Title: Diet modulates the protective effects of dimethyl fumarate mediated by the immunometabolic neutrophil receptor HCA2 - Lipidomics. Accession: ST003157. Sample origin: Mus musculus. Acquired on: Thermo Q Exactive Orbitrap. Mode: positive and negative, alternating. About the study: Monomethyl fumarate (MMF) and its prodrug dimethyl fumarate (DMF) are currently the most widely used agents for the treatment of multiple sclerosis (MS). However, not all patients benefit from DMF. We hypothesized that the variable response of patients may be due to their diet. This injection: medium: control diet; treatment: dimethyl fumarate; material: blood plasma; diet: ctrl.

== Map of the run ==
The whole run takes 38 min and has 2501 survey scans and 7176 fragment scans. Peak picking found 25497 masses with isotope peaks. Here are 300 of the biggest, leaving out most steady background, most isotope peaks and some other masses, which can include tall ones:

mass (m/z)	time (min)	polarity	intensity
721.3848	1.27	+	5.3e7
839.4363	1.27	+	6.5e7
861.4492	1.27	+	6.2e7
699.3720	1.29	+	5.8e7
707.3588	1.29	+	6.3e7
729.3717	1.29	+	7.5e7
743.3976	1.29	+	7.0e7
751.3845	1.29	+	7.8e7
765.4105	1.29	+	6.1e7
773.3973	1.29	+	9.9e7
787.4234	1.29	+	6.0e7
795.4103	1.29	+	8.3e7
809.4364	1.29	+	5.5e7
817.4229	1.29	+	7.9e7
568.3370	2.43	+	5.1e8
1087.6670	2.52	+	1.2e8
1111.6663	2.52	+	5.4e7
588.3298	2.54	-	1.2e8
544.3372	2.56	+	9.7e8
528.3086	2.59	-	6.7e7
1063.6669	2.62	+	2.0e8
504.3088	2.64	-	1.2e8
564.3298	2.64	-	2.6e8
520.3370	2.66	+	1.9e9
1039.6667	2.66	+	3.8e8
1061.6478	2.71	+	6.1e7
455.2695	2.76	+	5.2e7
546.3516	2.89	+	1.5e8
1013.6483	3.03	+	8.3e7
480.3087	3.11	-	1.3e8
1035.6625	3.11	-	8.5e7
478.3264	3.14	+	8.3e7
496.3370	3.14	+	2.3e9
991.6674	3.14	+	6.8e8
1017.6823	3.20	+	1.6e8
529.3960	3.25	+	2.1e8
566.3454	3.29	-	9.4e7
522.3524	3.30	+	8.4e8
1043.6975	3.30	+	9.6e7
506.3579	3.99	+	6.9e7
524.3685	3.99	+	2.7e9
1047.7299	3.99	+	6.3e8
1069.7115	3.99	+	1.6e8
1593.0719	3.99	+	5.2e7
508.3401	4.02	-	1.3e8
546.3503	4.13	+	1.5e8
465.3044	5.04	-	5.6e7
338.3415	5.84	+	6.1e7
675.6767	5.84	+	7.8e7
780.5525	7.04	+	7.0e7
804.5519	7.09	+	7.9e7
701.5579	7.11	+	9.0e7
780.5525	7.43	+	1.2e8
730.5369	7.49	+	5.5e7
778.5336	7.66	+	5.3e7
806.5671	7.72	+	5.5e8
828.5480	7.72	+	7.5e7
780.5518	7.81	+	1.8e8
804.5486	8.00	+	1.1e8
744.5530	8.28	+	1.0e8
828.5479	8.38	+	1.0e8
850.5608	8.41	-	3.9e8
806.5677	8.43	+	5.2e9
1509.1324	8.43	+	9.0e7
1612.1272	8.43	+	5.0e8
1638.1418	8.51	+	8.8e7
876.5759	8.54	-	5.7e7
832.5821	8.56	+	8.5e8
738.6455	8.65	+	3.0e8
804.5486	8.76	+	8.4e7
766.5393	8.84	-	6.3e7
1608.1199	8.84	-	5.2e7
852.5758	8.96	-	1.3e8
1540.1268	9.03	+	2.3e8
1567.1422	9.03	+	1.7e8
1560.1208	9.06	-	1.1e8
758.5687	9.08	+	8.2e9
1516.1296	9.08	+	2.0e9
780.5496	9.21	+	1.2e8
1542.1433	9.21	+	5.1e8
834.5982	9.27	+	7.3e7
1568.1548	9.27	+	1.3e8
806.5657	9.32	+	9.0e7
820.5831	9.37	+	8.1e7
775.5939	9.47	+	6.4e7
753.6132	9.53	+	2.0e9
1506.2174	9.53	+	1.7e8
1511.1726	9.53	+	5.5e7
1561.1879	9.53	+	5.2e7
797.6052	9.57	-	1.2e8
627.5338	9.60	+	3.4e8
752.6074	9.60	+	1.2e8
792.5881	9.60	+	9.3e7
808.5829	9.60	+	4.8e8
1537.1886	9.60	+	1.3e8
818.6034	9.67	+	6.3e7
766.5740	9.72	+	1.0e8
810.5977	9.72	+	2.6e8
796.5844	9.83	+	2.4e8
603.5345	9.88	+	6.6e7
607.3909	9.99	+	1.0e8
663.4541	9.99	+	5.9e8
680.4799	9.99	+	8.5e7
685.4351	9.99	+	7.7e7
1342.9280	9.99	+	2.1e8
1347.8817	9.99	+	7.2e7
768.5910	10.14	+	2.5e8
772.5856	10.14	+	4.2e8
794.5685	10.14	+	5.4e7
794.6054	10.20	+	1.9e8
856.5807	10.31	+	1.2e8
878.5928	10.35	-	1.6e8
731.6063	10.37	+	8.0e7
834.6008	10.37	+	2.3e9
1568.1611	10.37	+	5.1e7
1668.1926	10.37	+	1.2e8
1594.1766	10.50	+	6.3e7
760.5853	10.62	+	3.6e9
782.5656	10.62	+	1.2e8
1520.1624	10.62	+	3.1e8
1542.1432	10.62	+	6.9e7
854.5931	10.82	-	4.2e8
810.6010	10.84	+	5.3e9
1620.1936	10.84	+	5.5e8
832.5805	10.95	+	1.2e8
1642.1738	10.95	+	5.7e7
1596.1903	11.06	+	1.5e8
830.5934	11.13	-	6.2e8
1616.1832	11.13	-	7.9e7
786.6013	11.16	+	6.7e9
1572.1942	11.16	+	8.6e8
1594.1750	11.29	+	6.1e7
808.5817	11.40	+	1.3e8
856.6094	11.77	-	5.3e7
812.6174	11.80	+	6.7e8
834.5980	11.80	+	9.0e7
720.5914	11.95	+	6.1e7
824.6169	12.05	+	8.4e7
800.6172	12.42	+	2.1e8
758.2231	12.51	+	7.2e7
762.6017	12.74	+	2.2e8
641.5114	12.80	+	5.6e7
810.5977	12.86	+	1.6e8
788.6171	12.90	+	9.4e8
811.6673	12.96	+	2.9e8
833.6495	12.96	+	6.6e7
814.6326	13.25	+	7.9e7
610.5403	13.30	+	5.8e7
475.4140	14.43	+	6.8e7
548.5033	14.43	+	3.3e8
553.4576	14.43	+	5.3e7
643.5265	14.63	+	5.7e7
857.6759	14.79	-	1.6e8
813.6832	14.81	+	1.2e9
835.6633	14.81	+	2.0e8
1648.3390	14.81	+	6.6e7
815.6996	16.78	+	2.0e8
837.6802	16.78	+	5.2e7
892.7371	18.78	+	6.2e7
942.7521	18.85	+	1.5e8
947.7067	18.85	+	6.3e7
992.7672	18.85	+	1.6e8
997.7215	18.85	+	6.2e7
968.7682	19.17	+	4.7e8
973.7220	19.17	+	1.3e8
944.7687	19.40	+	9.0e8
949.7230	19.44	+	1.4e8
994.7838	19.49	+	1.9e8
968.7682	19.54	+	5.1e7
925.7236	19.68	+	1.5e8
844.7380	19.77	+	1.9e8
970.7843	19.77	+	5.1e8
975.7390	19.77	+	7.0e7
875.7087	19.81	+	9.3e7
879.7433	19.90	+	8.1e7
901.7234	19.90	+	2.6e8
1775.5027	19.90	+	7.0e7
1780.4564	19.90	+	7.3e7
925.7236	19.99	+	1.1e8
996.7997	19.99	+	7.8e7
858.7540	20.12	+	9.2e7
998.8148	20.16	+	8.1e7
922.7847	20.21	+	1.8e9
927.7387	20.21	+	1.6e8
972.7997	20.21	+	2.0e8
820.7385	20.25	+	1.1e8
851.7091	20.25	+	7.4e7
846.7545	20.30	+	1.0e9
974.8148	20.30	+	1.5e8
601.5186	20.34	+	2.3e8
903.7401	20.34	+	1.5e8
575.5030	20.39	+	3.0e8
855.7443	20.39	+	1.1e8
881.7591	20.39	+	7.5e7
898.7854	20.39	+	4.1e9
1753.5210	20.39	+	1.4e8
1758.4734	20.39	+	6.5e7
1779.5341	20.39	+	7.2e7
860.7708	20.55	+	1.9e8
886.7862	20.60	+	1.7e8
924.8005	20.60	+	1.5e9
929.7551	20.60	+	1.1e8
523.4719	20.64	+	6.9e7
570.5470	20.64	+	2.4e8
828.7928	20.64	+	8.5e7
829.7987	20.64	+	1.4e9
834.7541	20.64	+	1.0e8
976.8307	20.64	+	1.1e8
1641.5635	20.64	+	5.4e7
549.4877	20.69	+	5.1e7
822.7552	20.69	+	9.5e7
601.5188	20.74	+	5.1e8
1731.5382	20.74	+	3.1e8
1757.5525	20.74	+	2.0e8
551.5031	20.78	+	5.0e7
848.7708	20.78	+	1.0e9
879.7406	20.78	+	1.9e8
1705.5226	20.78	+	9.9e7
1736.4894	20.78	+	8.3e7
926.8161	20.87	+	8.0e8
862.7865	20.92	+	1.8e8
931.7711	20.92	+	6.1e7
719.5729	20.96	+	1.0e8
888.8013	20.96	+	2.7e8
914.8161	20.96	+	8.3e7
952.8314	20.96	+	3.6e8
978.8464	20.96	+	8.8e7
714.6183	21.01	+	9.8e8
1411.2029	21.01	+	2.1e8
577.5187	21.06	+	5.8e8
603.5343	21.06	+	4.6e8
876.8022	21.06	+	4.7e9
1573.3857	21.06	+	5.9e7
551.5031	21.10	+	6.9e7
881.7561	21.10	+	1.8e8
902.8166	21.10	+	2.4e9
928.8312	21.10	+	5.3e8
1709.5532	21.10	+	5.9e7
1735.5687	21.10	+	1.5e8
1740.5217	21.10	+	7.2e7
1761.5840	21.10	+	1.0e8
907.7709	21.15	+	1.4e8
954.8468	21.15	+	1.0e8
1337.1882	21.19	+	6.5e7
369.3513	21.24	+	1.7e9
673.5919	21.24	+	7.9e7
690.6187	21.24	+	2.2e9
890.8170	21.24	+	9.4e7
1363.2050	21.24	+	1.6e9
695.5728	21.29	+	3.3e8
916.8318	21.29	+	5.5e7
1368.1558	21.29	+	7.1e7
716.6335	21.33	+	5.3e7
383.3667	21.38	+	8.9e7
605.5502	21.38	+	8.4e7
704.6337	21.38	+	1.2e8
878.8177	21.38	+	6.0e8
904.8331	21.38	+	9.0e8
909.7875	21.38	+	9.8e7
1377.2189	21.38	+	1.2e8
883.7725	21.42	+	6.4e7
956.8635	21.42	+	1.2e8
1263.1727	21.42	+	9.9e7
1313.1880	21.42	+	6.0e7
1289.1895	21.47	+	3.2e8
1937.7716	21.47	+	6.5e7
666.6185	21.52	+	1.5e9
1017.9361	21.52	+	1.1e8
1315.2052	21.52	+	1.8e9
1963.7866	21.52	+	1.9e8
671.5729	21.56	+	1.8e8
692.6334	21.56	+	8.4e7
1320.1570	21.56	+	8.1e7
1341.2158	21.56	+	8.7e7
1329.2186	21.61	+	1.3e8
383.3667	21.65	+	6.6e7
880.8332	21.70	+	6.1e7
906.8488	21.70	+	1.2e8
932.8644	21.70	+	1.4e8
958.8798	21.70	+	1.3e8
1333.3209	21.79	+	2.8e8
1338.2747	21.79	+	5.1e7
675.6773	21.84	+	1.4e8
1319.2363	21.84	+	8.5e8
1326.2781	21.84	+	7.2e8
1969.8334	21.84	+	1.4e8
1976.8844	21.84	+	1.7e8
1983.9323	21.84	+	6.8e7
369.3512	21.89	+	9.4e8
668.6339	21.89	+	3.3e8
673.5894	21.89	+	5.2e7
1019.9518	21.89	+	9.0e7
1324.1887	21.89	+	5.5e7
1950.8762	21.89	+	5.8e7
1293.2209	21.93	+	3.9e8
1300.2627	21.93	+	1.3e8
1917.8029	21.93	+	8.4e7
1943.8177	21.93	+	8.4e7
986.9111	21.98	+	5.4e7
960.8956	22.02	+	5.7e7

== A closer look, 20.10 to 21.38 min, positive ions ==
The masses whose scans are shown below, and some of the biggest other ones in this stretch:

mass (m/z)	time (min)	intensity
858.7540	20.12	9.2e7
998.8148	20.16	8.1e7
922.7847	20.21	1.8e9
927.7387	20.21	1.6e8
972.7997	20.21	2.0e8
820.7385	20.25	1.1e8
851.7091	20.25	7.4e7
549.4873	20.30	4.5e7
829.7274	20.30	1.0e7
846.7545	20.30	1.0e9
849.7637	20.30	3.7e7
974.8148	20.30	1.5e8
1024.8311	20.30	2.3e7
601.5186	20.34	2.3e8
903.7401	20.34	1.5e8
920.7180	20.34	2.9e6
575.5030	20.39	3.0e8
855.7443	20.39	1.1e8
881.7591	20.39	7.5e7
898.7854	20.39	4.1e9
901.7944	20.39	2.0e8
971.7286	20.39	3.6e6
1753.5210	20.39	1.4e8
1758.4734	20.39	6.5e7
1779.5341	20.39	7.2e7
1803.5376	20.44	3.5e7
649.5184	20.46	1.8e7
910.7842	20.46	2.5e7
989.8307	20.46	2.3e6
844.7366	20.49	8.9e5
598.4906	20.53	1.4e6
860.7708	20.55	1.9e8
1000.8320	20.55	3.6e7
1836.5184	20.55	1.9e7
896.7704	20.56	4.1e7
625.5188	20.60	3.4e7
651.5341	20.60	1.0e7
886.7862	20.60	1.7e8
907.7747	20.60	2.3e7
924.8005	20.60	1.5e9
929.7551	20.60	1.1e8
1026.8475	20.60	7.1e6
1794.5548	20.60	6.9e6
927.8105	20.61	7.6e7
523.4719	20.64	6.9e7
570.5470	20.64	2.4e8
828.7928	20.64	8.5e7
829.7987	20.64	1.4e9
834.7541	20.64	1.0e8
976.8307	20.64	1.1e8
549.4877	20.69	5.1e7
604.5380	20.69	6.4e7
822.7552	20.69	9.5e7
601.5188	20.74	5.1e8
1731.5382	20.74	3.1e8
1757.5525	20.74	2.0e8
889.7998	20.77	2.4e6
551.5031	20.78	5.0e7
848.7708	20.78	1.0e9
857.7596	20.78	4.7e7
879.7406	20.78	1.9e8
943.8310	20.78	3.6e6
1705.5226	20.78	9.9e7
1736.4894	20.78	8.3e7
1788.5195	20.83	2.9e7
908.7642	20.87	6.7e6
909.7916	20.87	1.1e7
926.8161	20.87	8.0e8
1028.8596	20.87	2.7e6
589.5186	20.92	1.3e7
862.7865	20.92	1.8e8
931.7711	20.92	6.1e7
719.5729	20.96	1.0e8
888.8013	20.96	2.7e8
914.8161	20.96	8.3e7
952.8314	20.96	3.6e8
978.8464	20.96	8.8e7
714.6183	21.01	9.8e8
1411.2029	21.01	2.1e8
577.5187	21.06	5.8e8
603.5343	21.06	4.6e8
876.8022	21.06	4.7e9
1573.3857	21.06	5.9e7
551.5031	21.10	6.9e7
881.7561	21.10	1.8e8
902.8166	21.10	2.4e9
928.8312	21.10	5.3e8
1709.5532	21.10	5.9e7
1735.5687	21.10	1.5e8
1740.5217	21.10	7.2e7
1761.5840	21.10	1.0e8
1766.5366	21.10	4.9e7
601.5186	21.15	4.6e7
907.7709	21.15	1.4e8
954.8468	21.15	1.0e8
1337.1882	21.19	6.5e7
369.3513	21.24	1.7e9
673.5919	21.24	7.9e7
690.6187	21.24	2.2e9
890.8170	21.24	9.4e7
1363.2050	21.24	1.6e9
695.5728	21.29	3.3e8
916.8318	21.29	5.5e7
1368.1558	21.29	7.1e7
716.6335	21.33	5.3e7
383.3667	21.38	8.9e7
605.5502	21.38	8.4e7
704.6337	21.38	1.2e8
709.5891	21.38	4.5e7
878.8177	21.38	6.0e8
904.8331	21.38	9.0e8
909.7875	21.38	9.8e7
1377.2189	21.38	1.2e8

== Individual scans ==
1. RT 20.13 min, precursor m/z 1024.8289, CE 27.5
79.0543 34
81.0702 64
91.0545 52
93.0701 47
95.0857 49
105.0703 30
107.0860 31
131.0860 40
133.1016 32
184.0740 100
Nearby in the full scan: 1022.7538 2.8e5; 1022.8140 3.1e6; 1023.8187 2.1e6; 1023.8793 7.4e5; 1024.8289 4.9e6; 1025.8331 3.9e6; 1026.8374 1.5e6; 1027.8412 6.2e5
By mass alone: 133.1016 C10H13+, 131.0860 C10H11+, 107.0860 C8H11+, 105.0703 C8H9+, 95.0857 C7H11+, 93.0701 C7H9+, 91.0545 C7H7+, 81.0702 C6H9+, 79.0543 C6H7+. No confident formula. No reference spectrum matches.

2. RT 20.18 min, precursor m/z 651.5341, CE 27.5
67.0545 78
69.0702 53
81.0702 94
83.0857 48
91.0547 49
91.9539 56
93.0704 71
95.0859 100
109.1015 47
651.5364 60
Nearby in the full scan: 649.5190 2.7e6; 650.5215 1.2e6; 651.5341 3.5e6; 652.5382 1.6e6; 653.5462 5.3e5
Ion formula probably C43H71O4+.
Fragment ions: 67.0545 C5H7+ | 69.0702 C5H9+ | 81.0702 C6H9+ | 83.0857 C6H11+ | 91.0547 C7H7+ | 93.0704 C7H9+ | 95.0859 C7H11+ | 109.1015 C8H13+ | 651.5364 precursor

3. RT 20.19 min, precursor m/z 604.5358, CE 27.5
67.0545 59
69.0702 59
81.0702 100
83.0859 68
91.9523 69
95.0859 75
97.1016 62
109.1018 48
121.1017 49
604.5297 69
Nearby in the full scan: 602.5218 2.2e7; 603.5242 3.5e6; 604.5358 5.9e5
Ion formula probably C39H71O4+.

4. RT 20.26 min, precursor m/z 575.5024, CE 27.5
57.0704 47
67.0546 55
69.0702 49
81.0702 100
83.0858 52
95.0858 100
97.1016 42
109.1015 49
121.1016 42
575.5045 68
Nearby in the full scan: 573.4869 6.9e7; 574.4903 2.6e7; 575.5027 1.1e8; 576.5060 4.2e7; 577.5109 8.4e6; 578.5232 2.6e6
Composition C37H67O4+; not identified further. Class: Glycerolipids.
Fragment ions: 57.0704 C4H9+ | 67.0546 C5H7+ | 69.0702 C5H9+ | 81.0702 C6H9+ | 83.0858 C6H11+ | 95.0858 C7H11+ | 97.1016 C7H13+ | 109.1015 C8H13+ | 121.1016 C9H13+ | 575.5045 precursor

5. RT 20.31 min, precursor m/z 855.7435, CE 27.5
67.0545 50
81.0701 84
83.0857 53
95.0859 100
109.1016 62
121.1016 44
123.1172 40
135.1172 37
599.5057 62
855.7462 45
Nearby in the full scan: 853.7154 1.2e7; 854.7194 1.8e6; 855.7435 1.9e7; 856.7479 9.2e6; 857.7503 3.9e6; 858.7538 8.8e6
Ion formula probably C55H99O6+.
Fragment ions: 67.0545 C5H7+ | 81.0701 C6H9+ | 83.0857 C6H11+ | 95.0859 C7H11+ | 109.1016 C8H13+ | 121.1016 C9H13+ | 123.1172 C9H15+ | 135.1172 C10H15+ | 599.5057 C39H67O4+ | 855.7462 precursor

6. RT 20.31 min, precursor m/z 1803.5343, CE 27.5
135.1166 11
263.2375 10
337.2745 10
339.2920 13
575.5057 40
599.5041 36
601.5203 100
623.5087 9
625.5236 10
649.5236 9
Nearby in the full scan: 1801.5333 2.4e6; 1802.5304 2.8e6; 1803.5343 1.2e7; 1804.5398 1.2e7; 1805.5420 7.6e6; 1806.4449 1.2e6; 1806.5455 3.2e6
Ion formula probably C116H204NO12+. This ion alone may not settle the call. Some main peaks are unassigned, so the spectrum may be mixed.

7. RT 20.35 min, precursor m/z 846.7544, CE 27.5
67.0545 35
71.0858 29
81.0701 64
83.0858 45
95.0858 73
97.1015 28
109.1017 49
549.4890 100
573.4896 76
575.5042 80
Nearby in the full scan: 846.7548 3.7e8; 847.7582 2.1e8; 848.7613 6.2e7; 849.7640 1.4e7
[M+NH4]+ of TG 50:3, C53H96O6 (rule-based lipid annotation).
Fragment ions: 67.0545 C5H7+ | 71.0858 C5H11+ | 81.0701 C6H9+ | 83.0858 C6H11+ | 95.0858 C7H11+ | 97.1015 C7H13+ | 109.1017 C8H13+ | 549.4890 C35H65O4+ | 573.4896 C37H65O4+ | 575.5042 C37H67O4+

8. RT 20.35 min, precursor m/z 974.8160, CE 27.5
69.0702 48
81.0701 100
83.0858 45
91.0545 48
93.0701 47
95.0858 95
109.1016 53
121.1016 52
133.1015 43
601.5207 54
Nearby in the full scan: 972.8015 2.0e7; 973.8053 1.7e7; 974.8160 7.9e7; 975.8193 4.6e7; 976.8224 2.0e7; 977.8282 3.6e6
Composition C63H108NO6+; not identified further. Class: Glycerolipids.
Fragment ions: 69.0702 C5H9+ | 81.0701 C6H9+ | 83.0858 C6H11+ | 91.0545 C7H7+ | 93.0701 C7H9+ | 95.0858 C7H11+ | 109.1016 C8H13+ | 121.1016 C9H13+ | 133.1015 C10H13+ | 601.5207 C39H69O4+

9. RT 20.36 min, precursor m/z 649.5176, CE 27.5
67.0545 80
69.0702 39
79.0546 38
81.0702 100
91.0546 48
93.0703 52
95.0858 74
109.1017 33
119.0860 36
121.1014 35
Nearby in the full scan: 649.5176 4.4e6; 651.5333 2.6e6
Likely formula C43H70O5 ([M+H-H2O]+, ion C43H69O4+). Class: Glycerolipids.
Fragment ions: 67.0545 C5H7+ | 69.0702 C5H9+ | 79.0546 C6H7+ | 81.0702 C6H9+ | 91.0546 C7H7+ | 93.0703 C7H9+ | 95.0858 C7H11+ | 109.1017 C8H13+ | 119.0860 C9H11+ | 121.1014 C9H13+

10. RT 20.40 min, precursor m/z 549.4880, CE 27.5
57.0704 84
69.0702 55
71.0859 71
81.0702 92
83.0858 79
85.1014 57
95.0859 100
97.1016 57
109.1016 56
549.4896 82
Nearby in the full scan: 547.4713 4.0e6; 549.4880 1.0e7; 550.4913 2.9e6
Elutes with scan 7, whose fragments include this mass, so it may be a piece formed before the scan. Without that clue: Composition C35H65O4+; not identified further. Class: Glycerolipids.
Fragment ions: 57.0704 C4H9+ | 69.0702 C5H9+ | 71.0859 C5H11+ | 81.0702 C6H9+ | 83.0858 C6H11+ | 85.1014 C6H13+ | 95.0859 C7H11+ | 97.1016 C7H13+ | 109.1016 C8H13+ | 549.4896 precursor

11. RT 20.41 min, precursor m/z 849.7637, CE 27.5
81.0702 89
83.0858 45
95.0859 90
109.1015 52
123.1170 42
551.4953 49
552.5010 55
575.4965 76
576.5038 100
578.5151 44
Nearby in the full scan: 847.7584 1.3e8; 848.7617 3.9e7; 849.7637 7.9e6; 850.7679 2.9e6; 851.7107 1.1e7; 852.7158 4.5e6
Composition C52H101N2O6+; not identified further. This ion alone may not settle the call.
Fragment ions: 81.0702 C6H9+ | 83.0858 C6H11+ | 95.0859 C7H11+ | 109.1015 C8H13+ | 123.1170 C9H15+ | 552.5010 C34H66NO4+ | 575.4965 C32H67N2O6+ | 576.5038 C36H66NO4+ | 578.5151 C36H68NO4+

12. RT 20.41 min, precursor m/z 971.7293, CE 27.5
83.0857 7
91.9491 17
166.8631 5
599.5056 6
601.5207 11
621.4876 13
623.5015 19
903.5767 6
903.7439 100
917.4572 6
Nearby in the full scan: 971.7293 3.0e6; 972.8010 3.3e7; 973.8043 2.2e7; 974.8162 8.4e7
Ion formula probably C60H100NaO8+. This ion alone may not settle the call.
Fragment ions: 83.0857 C6H11+

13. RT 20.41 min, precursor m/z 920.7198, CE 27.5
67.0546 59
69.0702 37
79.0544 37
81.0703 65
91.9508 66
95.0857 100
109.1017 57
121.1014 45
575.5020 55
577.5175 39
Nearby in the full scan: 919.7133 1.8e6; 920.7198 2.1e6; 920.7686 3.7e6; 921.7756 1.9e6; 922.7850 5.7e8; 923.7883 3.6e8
By mass alone: 121.1014 C9H13+, 109.1017 C8H13+, 95.0857 C7H11+, 81.0703 C6H9+, 79.0544 C6H7+, 69.0702 C5H9+, 67.0546 C5H7+. No confident formula. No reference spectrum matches. The spectrum may be mixed.

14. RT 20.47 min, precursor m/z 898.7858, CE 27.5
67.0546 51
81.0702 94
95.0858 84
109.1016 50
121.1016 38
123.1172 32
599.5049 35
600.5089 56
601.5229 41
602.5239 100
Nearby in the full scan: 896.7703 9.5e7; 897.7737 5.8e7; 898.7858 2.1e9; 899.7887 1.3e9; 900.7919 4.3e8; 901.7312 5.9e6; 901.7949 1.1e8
Lipid: TG 54:5 (C57H100O6, [M+NH4]+). Sum composition; the individual chains are not resolved.
Fragment ions: 67.0546 C5H7+ | 81.0702 C6H9+ | 95.0858 C7H11+ | 109.1016 C8H13+ | 121.1016 C9H13+ | 123.1172 C9H15+ | 599.5049 C39H67O4+ | 601.5229 C39H69O4+

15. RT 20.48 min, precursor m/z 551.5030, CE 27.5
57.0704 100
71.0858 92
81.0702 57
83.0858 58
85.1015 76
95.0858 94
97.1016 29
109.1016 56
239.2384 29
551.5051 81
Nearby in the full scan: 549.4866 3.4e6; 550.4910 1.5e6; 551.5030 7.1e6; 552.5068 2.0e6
Composition C35H67O4+; not identified further. Class: Glycerolipids.
Fragment ions: 57.0704 C4H9+ | 71.0858 C5H11+ | 81.0702 C6H9+ | 83.0858 C6H11+ | 85.1015 C6H13+ | 95.0858 C7H11+ | 97.1016 C7H13+ | 109.1016 C8H13+ | 239.2384 C16H31O+ | 551.5051 precursor

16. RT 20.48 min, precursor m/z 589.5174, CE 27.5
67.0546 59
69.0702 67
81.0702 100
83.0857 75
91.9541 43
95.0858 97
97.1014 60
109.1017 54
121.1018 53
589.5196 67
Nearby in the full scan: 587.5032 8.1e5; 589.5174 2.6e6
Composition C38H69O4+; not identified further. Class: Glycerolipids.
Fragment ions: 67.0546 C5H7+ | 69.0702 C5H9+ | 81.0702 C6H9+ | 83.0857 C6H11+ | 95.0858 C7H11+ | 97.1014 C7H13+ | 109.1017 C8H13+ | 121.1018 C9H13+ | 589.5196 precursor

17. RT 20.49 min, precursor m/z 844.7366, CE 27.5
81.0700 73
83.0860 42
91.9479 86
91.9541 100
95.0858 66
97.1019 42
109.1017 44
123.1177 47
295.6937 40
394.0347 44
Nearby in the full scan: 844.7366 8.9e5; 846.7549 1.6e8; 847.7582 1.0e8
Composition C53H98NO6+; not identified further. This scan alone may not settle the call. Some main peaks are unassigned, so the spectrum may be mixed.

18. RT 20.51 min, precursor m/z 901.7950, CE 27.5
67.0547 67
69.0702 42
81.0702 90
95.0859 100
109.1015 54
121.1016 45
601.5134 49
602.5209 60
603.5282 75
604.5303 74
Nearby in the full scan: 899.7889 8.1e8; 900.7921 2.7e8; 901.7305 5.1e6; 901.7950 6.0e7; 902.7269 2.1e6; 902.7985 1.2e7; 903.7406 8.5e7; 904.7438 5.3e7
Composition C56H105N2O6+; not identified further. This ion alone may not settle the call.
Fragment ions: 67.0547 C5H7+ | 69.0702 C5H9+ | 81.0702 C6H9+ | 95.0859 C7H11+ | 109.1015 C8H13+ | 121.1016 C9H13+ | 601.5134 C34H69N2O6+ | 602.5209 C38H68NO4+ | 603.5282 C34H71N2O6+ | 604.5303 C38H70NO4+

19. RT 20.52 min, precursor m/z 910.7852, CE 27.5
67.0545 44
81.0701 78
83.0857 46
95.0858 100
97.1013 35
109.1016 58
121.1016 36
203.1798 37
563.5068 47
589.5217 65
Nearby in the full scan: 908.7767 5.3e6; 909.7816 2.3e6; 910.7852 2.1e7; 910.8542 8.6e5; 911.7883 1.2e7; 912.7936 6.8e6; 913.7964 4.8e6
Composition C58H104NO6+; not identified further. Class: Glycerolipids.
Fragment ions: 67.0545 C5H7+ | 81.0701 C6H9+ | 83.0857 C6H11+ | 95.0858 C7H11+ | 97.1013 C7H13+ | 109.1016 C8H13+ | 121.1016 C9H13+ | 203.1798 C15H23+ | 563.5068 C36H67O4+ | 589.5217 C38H69O4+

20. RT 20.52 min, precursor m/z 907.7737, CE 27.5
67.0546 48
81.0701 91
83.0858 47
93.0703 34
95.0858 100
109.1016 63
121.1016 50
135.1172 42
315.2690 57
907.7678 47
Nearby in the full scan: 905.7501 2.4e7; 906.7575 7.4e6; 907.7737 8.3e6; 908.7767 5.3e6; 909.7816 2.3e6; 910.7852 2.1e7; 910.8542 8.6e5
Ion formula probably C59H103O6+.
Fragment ions: 67.0546 C5H7+ | 81.0701 C6H9+ | 83.0858 C6H11+ | 93.0703 C7H9+ | 95.0858 C7H11+ | 109.1016 C8H13+ | 121.1016 C9H13+ | 135.1172 C10H15+ | 315.2690 C22H35O+ | 907.7678 precursor

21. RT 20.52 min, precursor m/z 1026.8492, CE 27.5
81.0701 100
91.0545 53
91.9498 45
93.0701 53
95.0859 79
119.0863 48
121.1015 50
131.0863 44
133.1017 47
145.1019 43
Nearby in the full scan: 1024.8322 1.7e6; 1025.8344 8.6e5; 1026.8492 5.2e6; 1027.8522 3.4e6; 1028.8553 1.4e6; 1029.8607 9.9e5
Likely formula C67H108O6 ([M+NH4]+, ion C67H112NO6+).
Fragment ions: 81.0701 C6H9+ | 91.0545 C7H7+ | 93.0701 C7H9+ | 95.0859 C7H11+ | 119.0863 C9H11+ | 121.1015 C9H13+ | 131.0863 C10H11+ | 133.1017 C10H13+ | 145.1019 C11H13+

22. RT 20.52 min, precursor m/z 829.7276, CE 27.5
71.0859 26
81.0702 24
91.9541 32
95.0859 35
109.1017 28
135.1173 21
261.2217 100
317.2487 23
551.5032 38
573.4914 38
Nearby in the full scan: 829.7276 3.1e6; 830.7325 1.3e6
Comes out with scan 7, and together they fit one molecule, C53H96O6, as [M+NH4]+ there and [M+H]+ here. The ion is then C53H97O6+.
Fragment ions: 71.0859 C5H11+ | 81.0702 C6H9+ | 95.0859 C7H11+ | 109.1017 C8H13+ | 135.1173 C10H15+ | 261.2217 C18H29O+ | 317.2487 C21H33O2+ | 551.5032 C35H67O4+ | 573.4914 C37H65O4+

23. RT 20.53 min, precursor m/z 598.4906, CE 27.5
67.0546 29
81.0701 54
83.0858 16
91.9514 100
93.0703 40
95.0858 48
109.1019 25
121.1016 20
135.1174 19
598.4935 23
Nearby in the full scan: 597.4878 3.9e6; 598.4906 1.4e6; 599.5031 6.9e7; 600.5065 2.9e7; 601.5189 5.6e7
Composition C39H65O4+; not identified further. Class: Glycerolipids. The selected precursor is its M+1 isotope peak.

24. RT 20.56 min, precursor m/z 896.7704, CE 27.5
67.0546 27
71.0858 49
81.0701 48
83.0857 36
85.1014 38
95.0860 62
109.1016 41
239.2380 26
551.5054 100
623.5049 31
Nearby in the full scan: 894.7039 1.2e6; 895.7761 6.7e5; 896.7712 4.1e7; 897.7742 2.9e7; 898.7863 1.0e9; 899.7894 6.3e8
Lipid: TG 54:6 (C57H98O6, [M+NH4]+). Only the total of carbons and double bonds is known.
Fragment ions: 67.0546 C5H7+ | 71.0858 C5H11+ | 81.0701 C6H9+ | 83.0857 C6H11+ | 85.1014 C6H13+ | 95.0860 C7H11+ | 109.1016 C8H13+ | 239.2380 C16H31O+ | 551.5054 C35H67O4+ | 623.5049 C41H67O4+

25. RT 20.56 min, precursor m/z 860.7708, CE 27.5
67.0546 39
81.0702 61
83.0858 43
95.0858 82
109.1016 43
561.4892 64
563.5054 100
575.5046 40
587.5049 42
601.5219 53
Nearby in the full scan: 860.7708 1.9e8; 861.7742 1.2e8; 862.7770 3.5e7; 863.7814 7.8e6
[M+NH4]+ of TG 51:3, C54H98O6 (rule-based lipid annotation).
Fragment ions: 67.0546 C5H7+ | 81.0702 C6H9+ | 83.0858 C6H11+ | 95.0858 C7H11+ | 109.1016 C8H13+ | 561.4892 C36H65O4+ | 563.5054 C36H67O4+ | 575.5046 C37H67O4+ | 587.5049 C38H67O4+ | 601.5219 C39H69O4+

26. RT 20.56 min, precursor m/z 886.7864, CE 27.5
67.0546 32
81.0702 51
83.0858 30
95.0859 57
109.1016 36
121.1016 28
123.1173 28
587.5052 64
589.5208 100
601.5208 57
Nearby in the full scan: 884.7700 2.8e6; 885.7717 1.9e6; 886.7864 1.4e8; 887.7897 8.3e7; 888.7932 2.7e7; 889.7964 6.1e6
[M+NH4]+ of TG 53:4, C56H100O6 (rule-based lipid annotation).
Fragment ions: 67.0546 C5H7+ | 81.0702 C6H9+ | 83.0858 C6H11+ | 95.0859 C7H11+ | 109.1016 C8H13+ | 121.1016 C9H13+ | 123.1173 C9H15+ | 587.5052 C38H67O4+ | 589.5208 C38H69O4+ | 601.5208 C39H69O4+

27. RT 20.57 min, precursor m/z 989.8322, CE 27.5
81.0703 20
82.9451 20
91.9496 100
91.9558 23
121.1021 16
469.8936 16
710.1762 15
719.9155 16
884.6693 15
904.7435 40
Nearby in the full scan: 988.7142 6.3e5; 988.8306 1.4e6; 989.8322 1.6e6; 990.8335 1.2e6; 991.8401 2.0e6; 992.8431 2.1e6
Ion formula probably C63H109N2O6+. This ion alone may not settle the call. Some main peaks are unassigned, so the spectrum may be mixed.

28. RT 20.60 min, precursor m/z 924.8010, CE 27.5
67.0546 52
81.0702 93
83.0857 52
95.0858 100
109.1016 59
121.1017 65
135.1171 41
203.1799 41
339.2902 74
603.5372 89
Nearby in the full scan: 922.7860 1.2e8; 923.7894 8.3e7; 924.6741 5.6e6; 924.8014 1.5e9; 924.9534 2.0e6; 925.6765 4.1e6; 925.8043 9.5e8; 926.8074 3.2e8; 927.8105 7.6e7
Elutes with scan 20, and the two masses fit one molecule, C59H102O6, as [M+H]+ there and [M+NH4]+ here. Level 3: TG 56:6 | C59H102O6 | [M+NH4]+. Only the total of carbons and double bonds is known.
Fragment ions: 67.0546 C5H7+ | 81.0702 C6H9+ | 83.0857 C6H11+ | 95.0858 C7H11+ | 109.1016 C8H13+ | 121.1017 C9H13+ | 135.1171 C10H15+ | 203.1799 C15H23+ | 339.2902 C21H39O3+ | 603.5372 C39H71O4+

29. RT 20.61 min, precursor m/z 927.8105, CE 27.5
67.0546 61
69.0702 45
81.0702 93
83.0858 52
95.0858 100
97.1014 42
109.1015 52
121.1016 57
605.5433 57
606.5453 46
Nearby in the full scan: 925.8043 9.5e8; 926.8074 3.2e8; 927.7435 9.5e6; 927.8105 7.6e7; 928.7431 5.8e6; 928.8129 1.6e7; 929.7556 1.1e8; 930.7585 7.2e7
Composition C58H107N2O6+; not identified further. This ion alone may not settle the call.
Fragment ions: 67.0546 C5H7+ | 69.0702 C5H9+ | 81.0702 C6H9+ | 83.0858 C6H11+ | 95.0858 C7H11+ | 97.1014 C7H13+ | 109.1015 C8H13+ | 121.1016 C9H13+ | 605.5433 C34H73N2O6+ | 606.5453 C38H72NO4+

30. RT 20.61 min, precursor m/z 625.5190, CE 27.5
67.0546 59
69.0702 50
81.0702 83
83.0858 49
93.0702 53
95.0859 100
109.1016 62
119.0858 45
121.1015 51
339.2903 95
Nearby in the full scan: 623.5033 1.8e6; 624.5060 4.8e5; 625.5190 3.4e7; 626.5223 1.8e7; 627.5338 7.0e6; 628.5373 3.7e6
Composition C41H69O4+; not identified further. Class: Glycerolipids.
Fragment ions: 67.0546 C5H7+ | 69.0702 C5H9+ | 81.0702 C6H9+ | 83.0858 C6H11+ | 93.0702 C7H9+ | 95.0859 C7H11+ | 109.1016 C8H13+ | 119.0858 C9H11+ | 121.1015 C9H13+ | 339.2903 C21H39O3+

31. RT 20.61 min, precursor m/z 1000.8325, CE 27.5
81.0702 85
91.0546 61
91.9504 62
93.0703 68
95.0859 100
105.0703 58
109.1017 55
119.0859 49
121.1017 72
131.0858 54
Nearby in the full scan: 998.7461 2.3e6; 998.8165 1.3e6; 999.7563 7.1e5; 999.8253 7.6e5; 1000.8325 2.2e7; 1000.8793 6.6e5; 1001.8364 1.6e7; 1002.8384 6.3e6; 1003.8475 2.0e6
Level 3: TG 62:10 | C65H106O6 | [M+NH4]+. Only the total of carbons and double bonds is known.
Fragment ions: 81.0702 C6H9+ | 91.0546 C7H7+ | 93.0703 C7H9+ | 95.0859 C7H11+ | 105.0703 C8H9+ | 109.1017 C8H13+ | 119.0859 C9H11+ | 121.1017 C9H13+ | 131.0858 C10H11+

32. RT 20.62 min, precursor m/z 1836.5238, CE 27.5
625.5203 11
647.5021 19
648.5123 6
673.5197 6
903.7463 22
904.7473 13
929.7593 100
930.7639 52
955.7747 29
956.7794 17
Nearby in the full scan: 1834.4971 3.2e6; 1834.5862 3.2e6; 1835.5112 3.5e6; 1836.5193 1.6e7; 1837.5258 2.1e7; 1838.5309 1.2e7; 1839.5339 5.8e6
Elutes with scan 28, and together they fit one molecule, C59H102O6, as [M+NH4]+ there and [2M+Na]+ here. That would make the ion C118H204NaO12+.

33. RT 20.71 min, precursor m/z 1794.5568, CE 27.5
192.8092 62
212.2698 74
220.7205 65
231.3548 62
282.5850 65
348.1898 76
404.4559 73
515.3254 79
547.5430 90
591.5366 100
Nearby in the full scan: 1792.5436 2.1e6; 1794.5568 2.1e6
Ion formula probably C116H209O12+. This ion alone may not settle the call. Some main peaks are unassigned, so the spectrum may be mixed.

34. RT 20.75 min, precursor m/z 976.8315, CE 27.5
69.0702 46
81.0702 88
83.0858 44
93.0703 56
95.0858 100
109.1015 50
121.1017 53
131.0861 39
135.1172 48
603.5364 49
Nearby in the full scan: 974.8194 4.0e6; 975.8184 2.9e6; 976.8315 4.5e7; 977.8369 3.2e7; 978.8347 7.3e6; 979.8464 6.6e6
Ion formula probably C63H108NO6+. The selected precursor is its M+2 isotope peak.

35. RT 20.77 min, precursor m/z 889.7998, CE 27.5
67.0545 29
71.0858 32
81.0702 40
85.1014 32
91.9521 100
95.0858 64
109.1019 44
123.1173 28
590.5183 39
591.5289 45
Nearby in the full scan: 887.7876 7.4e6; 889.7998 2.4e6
Ion formula probably C55H105N2O6+. This ion alone may not settle the call.
Fragment ions: 67.0545 C5H7+ | 71.0858 C5H11+ | 81.0702 C6H9+ | 85.1014 C6H13+ | 95.0858 C7H11+ | 109.1019 C8H13+ | 123.1173 C9H15+ | 590.5183 C37H68NO4+ | 591.5289 C33H71N2O6+

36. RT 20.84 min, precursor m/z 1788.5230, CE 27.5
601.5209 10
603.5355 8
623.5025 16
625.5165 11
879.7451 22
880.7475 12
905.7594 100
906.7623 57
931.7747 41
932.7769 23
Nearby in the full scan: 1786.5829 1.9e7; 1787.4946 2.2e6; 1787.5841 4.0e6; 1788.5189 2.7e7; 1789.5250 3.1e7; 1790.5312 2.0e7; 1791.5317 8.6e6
Composition C114H204NaO12+; not identified further. This ion alone may not settle the call. Some main peaks are unassigned, so the spectrum may be mixed.

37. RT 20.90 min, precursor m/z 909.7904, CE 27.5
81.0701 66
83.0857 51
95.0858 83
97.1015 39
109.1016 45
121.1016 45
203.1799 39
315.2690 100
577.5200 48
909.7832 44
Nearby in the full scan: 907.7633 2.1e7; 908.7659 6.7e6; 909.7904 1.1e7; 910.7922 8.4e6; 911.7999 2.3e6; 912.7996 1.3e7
Likely formula C59H104O6 ([M+H]+, ion C59H105O6+).
Fragment ions: 81.0701 C6H9+ | 83.0857 C6H11+ | 95.0858 C7H11+ | 97.1015 C7H13+ | 109.1016 C8H13+ | 121.1016 C9H13+ | 203.1799 C15H23+ | 315.2690 C22H35O+ | 577.5200 C37H69O4+ | 909.7832 precursor

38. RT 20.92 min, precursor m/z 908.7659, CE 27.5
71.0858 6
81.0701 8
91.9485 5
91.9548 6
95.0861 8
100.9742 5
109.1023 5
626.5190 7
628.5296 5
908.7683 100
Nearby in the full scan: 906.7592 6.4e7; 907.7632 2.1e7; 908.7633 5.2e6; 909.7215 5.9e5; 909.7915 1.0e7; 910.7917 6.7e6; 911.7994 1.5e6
Ion formula probably C58H102NO6+.
Fragment ions: 71.0858 C5H11+ | 81.0701 C6H9+ | 95.0861 C7H11+ | 109.1023 C8H13+ | 626.5190 C40H68NO4+ | 628.5296 C40H70NO4+ | 908.7683 precursor

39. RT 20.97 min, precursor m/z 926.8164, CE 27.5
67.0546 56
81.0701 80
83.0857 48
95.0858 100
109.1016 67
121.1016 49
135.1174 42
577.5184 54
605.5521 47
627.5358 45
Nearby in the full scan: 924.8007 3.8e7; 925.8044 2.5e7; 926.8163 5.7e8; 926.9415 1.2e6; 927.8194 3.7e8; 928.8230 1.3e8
Elutes with scan 37, and together they fit one molecule, C59H104O6, as [M+H]+ there and [M+NH4]+ here. Without that clue: Ion formula probably C59H106NO6+.

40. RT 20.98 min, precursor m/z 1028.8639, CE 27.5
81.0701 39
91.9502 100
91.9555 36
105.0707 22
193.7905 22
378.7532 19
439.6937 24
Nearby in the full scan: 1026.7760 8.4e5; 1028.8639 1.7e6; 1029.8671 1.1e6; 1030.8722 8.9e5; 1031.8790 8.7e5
Ion formula probably C67H114NO6+. Some main peaks are unassigned, so the spectrum may be mixed.

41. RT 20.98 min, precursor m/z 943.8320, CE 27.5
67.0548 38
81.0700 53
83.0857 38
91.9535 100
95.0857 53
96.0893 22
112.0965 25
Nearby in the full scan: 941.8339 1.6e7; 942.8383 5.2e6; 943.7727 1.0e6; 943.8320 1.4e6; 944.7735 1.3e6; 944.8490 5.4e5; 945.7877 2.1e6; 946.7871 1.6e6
By mass alone: 95.0857 C7H11+, 83.0857 C6H11+, 81.0700 C6H9+, 67.0548 C5H7+. No confident formula. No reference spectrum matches.

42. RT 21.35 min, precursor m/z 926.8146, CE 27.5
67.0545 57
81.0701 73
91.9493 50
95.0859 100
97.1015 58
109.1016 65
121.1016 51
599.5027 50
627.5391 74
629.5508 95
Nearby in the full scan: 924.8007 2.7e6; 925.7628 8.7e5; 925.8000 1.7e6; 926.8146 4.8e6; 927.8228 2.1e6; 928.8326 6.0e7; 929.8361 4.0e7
This mass peaks at the same time as that of scan 37, and together they fit one molecule, C59H104O6, as [M+H]+ there and [M+NH4]+ here. Level 3: TG 56:5 | C59H104O6 | [M+NH4]+. Only the total of carbons and double bonds is known.
Fragment ions: 67.0545 C5H7+ | 81.0701 C6H9+ | 95.0859 C7H11+ | 97.1015 C7H13+ | 109.1016 C8H13+ | 121.1016 C9H13+ | 599.5027 C39H67O4+ | 627.5391 C41H71O4+ | 629.5508 C41H73O4+

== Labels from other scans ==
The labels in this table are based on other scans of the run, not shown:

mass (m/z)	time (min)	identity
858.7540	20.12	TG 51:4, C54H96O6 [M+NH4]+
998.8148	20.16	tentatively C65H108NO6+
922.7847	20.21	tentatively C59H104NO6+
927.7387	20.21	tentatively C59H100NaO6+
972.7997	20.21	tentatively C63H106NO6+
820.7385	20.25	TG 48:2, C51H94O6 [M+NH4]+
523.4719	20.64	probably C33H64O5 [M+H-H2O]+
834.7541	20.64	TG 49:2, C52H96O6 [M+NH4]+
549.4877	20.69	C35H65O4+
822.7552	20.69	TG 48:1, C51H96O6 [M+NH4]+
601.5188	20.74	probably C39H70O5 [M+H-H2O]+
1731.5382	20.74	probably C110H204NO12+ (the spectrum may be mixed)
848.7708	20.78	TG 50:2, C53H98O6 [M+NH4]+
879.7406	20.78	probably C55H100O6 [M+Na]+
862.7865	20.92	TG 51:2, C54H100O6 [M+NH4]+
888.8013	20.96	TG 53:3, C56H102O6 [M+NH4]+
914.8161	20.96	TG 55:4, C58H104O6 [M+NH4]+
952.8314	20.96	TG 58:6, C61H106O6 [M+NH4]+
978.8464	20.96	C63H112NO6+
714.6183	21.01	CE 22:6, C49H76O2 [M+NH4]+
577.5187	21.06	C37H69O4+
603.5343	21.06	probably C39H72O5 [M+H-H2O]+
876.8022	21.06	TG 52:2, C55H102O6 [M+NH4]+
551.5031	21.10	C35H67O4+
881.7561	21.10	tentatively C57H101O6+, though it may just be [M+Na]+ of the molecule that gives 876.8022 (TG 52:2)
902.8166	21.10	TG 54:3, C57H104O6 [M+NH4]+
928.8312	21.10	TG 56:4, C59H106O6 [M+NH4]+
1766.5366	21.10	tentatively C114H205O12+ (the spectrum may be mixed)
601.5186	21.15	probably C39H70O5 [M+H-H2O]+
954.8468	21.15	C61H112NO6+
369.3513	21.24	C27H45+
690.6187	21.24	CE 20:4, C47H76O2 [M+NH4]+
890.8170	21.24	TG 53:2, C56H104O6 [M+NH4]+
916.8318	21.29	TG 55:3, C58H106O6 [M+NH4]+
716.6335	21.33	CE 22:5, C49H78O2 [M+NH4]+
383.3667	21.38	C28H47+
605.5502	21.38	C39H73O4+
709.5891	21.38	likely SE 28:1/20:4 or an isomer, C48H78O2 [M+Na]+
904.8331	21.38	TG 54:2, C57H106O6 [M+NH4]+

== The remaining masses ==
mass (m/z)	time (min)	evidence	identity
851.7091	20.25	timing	probably [M+Na]+ of the molecule that gives 846.7545 (TG 50:3)
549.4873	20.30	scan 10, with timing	C35H65O4+, probably an in-source fragment of the molecule that gives 846.7545 (TG 50:3)
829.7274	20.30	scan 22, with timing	probably [M+H]+ of the molecule that gives 846.7545 (TG 50:3)
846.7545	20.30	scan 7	TG 50:3, C53H96O6 [M+NH4]+
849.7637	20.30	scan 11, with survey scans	probably an isotope peak of 846.7545, and not the ion that its scan alone suggests
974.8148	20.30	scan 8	C63H108NO6+
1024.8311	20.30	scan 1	unlabelled
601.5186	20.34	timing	probably an in-source fragment of the molecule that gives 974.8148 (C63H108NO6+)
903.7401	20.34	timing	probably [M+Na]+ of the molecule that gives 898.7854 (TG 54:5)
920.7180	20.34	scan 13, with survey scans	probably an isotope peak of 919.7128
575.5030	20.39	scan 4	C37H67O4+
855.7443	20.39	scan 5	tentatively C55H99O6+
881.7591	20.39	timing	probably [M+H]+ of the molecule that gives 898.7854 (TG 54:5)
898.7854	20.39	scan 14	TG 54:5, C57H100O6 [M+NH4]+
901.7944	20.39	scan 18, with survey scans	probably an isotope peak of 898.7854, and not the ion that its scan alone suggests
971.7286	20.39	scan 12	tentatively C60H100NaO8+
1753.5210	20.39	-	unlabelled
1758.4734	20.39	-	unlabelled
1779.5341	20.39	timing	probably [2M+NH4]+ of the molecule that gives 898.7854 (TG 54:5)
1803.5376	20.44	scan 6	tentatively C116H204NO12+ (the spectrum may be mixed)
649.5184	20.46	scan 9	probably C43H70O5 [M+H-H2O]+
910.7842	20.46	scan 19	C58H104NO6+
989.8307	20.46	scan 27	tentatively C63H109N2O6+ (the spectrum may be mixed)
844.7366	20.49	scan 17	probably C53H98NO6+ (the spectrum may be mixed)
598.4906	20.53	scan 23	perhaps an isotope peak of C39H65O4+
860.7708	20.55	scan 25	TG 51:3, C54H98O6 [M+NH4]+
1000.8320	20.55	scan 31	TG 62:10, C65H106O6 [M+NH4]+
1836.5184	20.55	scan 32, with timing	probably [2M+Na]+ of the molecule that gives 924.8005 (TG 56:6)
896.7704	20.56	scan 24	TG 54:6, C57H98O6 [M+NH4]+
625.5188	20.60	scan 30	C41H69O4+
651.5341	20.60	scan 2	tentatively C43H71O4+
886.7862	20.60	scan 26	TG 53:4, C56H100O6 [M+NH4]+
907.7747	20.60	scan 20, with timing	probably [M+H]+ of the molecule that gives 924.8005 (TG 56:6)
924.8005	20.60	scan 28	TG 56:6, C59H102O6 [M+NH4]+
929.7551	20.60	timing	probably [M+Na]+ of the molecule that gives 924.8005 (TG 56:6)
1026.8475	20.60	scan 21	probably C67H108O6 [M+NH4]+
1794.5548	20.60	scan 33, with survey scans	probably an isotope peak of 1793.5498, and not the ion that its scan alone suggests
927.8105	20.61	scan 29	probably C58H107N2O6+
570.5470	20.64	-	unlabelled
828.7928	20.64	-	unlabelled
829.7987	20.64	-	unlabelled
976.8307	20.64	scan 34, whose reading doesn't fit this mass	unlabelled
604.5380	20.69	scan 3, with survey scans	probably an isotope peak of 603.5344
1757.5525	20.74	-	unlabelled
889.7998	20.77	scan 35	tentatively C55H105N2O6+
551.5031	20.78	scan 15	C35H67O4+
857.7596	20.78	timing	probably [M+H]+ of the molecule that gives 879.7406 (C55H100O6)
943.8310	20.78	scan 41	unlabelled
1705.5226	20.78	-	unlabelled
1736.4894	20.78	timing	probably [2M+Na]+ of the molecule that gives 879.7406 (C55H100O6)
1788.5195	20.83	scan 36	probably C114H204NaO12+ (the spectrum may be mixed)
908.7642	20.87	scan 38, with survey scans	probably an isotope peak of 905.7554, and not the ion that its scan alone suggests
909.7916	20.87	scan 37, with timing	probably [M+H]+ of the molecule that gives 926.8161 (TG 56:5)
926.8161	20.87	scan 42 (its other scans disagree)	TG 56:5, C59H104O6 [M+NH4]+
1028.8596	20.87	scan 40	tentatively C67H114NO6+ (the spectrum may be mixed)
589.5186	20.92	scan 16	C38H69O4+
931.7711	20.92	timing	probably [M+Na]+ of the molecule that gives 926.8161 (TG 56:5)
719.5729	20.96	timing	probably [M+Na]+ of the molecule that gives 714.6183 (CE 22:6)
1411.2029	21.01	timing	probably [2M+NH4]+ of the molecule that gives 714.6183 (CE 22:6)
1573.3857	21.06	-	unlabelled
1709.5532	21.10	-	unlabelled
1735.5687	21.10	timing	probably [2M+NH4]+ of the molecule that gives 876.8022 (TG 52:2)
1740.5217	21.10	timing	probably [2M+Na]+ of the molecule that gives 876.8022 (TG 52:2)
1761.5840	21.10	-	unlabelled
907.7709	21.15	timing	probably [M+Na]+ of the molecule that gives 902.8166 (TG 54:3)
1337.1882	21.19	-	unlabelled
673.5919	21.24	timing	probably [M+H]+ of the molecule that gives 690.6187 (CE 20:4)
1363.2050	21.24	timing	probably [2M+NH4]+ of the molecule that gives 690.6187 (CE 20:4)
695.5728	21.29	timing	probably [M+Na]+ of the molecule that gives 690.6187 (CE 20:4)
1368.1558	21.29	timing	probably [2M+Na]+ of the molecule that gives 690.6187 (CE 20:4)
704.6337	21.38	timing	probably [M+NH4]+ of the molecule that gives 709.5891 (likely SE 28:1/20:4 or an isomer)
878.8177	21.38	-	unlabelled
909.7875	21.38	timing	probably [M+Na]+ of the molecule that gives 904.8331 (TG 54:2)
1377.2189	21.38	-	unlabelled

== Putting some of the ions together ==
- At 20.30 min, 4 masses probably come from one molecule, TG 50:3 (C53H96O6): 846.7545 [M+NH4]+, 829.7274 [M+H]+, 851.7091 [M+Na]+ and 549.4873 fragment.
- At 20.39 min, 4 masses probably come from one molecule, TG 54:5 (C57H100O6): 898.7854 [M+NH4]+, 881.7591 [M+H]+, 903.7401 [M+Na]+ and 1779.5341 [2M+NH4]+.
- At 20.60 min, 4 masses probably come from one molecule, TG 56:6 (C59H102O6): 924.8005 [M+NH4]+, 907.7747 [M+H]+, 929.7551 [M+Na]+ and 1836.5184 [2M+Na]+.
- At 20.78 min, 3 masses probably come from one molecule, C55H100O6: 879.7406 [M+Na]+, 857.7596 [M+H]+ and 1736.4894 [2M+Na]+.
- At 20.87 min, 3 masses probably come from one molecule, TG 56:5 (C59H104O6): 926.8161 [M+NH4]+, 909.7916 [M+H]+ and 931.7711 [M+Na]+.
- At 21.01 min, 3 masses probably come from one molecule, CE 22:6 (C49H76O2): 714.6183 [M+NH4]+, 719.5729 [M+Na]+ and 1411.2029 [2M+NH4]+.
- At 21.06 min, 3 masses probably come from one molecule, TG 52:2 (C55H102O6): 876.8022 [M+NH4]+, 1740.5217 [2M+Na]+ and 1735.5687 [2M+NH4]+.
- At 21.10 min, 2 masses probably come from one molecule, TG 54:3 (C57H104O6): 902.8166 [M+NH4]+ and 907.7709 [M+Na]+.
- At 21.24 min, 5 masses probably come from one molecule, CE 20:4 (C47H76O2): 690.6187 [M+NH4]+, 673.5919 [M+H]+, 695.5728 [M+Na]+, 1368.1558 [2M+Na]+ and 1363.2050 [2M+NH4]+.
- At 21.38 min, 2 masses probably come from one molecule, TG 54:2 (C57H106O6): 904.8331 [M+NH4]+ and 909.7875 [M+Na]+.
- At 21.38 min, 2 masses probably come from one molecule, likely SE 28:1/20:4 or an isomer (C48H78O2): 709.5891 [M+Na]+ and 704.6337 [M+NH4]+.